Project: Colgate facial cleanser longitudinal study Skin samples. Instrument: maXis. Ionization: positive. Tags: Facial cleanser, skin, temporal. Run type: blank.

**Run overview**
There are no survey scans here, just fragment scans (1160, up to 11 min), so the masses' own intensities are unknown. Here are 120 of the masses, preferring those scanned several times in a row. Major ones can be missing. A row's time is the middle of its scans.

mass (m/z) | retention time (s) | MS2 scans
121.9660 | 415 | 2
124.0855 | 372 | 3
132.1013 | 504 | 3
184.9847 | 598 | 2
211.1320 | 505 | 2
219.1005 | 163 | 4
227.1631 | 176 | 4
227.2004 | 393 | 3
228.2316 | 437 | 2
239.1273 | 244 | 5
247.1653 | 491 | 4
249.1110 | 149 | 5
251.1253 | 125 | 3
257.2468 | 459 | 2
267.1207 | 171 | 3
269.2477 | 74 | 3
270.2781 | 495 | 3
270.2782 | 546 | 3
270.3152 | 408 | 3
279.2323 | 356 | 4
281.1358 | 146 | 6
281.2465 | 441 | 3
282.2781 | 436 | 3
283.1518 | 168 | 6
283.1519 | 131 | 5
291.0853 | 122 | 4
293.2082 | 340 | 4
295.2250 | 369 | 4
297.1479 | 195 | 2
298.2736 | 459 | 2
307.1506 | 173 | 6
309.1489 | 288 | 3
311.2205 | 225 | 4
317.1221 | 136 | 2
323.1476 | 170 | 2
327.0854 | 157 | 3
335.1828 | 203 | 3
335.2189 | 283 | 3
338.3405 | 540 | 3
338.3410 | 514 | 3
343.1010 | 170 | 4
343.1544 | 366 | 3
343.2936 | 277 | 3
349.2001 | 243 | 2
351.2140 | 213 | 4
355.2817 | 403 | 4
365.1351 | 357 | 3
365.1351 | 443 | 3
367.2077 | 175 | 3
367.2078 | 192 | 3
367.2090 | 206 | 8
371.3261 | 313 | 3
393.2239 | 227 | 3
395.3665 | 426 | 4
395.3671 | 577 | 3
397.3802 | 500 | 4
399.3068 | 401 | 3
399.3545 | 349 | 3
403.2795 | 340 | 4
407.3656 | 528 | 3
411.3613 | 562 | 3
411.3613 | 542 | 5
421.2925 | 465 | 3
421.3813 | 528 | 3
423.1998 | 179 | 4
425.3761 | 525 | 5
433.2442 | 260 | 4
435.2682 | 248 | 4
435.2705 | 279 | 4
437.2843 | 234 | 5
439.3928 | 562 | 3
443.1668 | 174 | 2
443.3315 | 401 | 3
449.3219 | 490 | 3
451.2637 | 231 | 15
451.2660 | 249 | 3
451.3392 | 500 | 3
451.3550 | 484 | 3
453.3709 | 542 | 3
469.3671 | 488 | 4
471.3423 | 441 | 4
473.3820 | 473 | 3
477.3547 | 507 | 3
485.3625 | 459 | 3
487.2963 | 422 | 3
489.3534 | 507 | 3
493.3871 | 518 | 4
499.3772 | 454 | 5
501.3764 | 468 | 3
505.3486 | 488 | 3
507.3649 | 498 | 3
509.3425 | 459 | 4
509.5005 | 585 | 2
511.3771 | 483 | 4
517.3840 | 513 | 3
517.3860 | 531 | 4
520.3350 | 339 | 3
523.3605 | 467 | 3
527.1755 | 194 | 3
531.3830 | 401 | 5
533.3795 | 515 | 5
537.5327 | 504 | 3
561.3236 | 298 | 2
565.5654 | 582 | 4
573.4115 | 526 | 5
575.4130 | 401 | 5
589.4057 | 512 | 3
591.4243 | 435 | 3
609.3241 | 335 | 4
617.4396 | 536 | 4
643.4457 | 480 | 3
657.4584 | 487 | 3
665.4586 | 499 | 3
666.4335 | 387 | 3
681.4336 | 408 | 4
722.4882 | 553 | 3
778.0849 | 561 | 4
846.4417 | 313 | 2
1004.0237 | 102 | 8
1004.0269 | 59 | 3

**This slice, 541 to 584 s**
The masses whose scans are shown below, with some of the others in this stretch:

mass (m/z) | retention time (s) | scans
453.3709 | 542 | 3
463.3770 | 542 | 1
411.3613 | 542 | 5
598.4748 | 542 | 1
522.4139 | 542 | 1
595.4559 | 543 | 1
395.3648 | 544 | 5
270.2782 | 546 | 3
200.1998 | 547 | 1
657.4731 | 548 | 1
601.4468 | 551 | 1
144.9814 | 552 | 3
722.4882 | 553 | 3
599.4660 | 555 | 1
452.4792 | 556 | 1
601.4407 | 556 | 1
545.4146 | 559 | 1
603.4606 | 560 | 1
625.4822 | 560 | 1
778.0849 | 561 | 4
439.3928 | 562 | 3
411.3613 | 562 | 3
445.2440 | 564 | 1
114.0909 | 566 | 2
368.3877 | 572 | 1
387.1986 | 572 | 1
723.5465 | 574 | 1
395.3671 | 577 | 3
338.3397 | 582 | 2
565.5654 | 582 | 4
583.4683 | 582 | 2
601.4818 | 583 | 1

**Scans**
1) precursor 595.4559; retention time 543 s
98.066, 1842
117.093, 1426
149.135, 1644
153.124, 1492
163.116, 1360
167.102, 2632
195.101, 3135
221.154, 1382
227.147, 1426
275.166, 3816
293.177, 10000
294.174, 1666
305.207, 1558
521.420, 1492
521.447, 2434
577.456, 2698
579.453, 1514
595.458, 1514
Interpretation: Formula: undetermined. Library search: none.

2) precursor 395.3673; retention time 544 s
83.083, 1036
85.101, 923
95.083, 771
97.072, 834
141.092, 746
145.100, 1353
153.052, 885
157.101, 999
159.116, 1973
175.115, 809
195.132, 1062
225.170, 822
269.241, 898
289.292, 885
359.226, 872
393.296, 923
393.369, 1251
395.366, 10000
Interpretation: Tentative composition C29H47+. This scan alone may not settle the call.

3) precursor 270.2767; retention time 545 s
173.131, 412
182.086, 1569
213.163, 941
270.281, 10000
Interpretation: Tentative composition C17H36NO+. This scan alone may not settle the call.

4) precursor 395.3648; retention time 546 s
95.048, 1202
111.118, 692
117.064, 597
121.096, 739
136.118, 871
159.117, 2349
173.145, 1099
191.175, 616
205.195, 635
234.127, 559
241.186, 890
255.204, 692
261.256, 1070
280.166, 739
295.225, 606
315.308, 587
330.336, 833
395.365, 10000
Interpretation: Tentative composition C29H47+. This scan alone may not settle the call.

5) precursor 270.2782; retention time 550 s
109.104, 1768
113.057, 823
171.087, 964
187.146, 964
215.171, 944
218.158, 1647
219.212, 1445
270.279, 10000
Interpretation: Tentative composition C17H36NO+. This scan alone may not settle the call.

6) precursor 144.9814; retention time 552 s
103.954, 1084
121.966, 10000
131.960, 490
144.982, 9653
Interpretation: Reads as inorganic or metal-containing ion.

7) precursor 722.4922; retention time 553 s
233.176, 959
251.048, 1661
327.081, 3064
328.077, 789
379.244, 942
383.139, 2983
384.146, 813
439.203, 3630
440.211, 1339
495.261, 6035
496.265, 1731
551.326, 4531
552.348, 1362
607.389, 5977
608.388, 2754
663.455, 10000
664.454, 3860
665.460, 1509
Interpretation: Assigned product ions: 663.455 C42H64O4P+, 608.388 C37H55NO4P+, 607.389 C38H56O4P+, 551.326 C34H48O4P+, 495.261 C30H40O4P+, 439.203 C26H32O4P+. Tentative composition C44H69NO5P+.

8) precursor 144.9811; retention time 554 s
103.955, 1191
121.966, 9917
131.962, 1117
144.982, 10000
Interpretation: Reads as inorganic or metal-containing ion.

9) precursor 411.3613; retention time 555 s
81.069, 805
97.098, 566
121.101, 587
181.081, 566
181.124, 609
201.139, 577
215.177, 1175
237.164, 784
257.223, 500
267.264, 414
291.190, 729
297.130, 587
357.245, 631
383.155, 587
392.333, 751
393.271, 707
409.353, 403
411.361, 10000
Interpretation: Fragment formulas: 121.101 C9H13+, 81.069 C6H9+. Tentative composition C29H47O+.

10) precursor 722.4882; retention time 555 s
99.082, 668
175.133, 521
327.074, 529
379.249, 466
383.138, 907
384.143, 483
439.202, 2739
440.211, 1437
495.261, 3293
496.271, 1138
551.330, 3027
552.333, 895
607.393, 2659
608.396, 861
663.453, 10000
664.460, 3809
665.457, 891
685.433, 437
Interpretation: Tentative composition C44H69NO5P+.

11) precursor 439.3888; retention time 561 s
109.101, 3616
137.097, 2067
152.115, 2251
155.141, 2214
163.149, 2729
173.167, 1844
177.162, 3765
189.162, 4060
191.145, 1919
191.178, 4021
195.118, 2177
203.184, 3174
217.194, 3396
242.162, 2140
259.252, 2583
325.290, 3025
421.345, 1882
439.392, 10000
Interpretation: Tentative composition C31H51O+. This scan alone may not settle the call. Some main peaks are unassigned, so the spectrum may be mixed.

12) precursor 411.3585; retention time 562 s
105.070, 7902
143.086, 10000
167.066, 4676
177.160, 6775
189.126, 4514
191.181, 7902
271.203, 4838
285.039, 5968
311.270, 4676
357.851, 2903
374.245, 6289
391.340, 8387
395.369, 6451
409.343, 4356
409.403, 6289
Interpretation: Tentative composition C29H47O+. This scan alone may not settle the call.

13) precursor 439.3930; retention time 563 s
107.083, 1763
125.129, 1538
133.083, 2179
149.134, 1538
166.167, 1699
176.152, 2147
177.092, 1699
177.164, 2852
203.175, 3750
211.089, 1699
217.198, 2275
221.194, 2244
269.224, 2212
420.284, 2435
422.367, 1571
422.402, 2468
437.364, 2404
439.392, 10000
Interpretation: Peaks explained: 269.224 C20H29+, 177.164 C13H21+. Tentative composition C31H51O+. Some main peaks are unassigned, so the spectrum may be mixed.

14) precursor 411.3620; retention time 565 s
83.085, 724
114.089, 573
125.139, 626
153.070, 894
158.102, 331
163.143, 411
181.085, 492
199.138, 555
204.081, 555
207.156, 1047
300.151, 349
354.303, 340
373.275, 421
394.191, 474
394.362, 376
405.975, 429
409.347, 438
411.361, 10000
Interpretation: Tentative composition C29H47O+. This scan alone may not settle the call.

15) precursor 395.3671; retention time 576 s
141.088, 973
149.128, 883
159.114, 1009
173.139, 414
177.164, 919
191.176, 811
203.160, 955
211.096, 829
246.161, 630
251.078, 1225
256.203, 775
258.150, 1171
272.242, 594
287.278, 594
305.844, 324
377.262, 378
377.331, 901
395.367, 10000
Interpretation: Tentative composition C29H47+. This scan alone may not settle the call.

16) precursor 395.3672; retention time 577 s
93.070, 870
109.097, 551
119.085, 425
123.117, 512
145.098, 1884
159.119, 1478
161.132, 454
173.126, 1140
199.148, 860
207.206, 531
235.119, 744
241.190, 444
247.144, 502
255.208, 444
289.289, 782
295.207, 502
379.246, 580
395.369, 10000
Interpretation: Tentative composition C29H47+.

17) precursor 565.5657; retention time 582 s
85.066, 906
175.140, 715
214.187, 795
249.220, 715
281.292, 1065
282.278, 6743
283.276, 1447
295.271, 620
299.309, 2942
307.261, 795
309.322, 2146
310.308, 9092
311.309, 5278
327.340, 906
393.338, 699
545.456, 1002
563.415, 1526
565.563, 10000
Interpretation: [M+H]+ of C36H72N2O2; a weak lead is N-[2-(hexadecanoylamino)ethyl]octadecanamide, CCCCCCCCCCCCCCCCCC(=O)NCCNC(=O)CCCCCCCCCCCCCCC or something close to it. This scan alone may not settle the call.

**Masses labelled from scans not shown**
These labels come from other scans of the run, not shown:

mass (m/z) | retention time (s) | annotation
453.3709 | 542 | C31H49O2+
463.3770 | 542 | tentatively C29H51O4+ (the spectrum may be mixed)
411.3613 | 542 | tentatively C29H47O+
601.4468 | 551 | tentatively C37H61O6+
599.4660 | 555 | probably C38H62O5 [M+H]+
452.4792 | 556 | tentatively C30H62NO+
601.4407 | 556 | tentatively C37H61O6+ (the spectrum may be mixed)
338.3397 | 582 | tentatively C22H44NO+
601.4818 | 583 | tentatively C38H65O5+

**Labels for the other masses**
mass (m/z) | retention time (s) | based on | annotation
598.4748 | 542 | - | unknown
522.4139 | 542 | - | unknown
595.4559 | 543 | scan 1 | unknown
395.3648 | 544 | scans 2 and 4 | tentatively C29H47+
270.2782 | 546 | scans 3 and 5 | tentatively C17H36NO+
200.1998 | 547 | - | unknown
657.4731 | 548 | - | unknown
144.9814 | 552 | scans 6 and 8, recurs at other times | probably an inorganic or metal-containing ion (perhaps background, or a peak's tail)
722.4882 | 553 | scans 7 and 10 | tentatively C44H69NO5P+
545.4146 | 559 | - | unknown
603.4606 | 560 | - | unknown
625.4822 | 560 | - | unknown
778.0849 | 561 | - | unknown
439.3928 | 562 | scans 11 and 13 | tentatively C31H51O+ (the spectrum may be mixed)
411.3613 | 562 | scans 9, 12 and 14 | tentatively C29H47O+
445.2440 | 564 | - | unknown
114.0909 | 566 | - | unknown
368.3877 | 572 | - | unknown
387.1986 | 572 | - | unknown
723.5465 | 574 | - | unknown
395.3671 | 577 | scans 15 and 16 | tentatively C29H47+
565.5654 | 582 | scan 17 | tentatively N-[2-(hexadecanoylamino)ethyl]octadecanamide or an isomer, C36H72N2O2 [M+H]+, usually a lab contaminant
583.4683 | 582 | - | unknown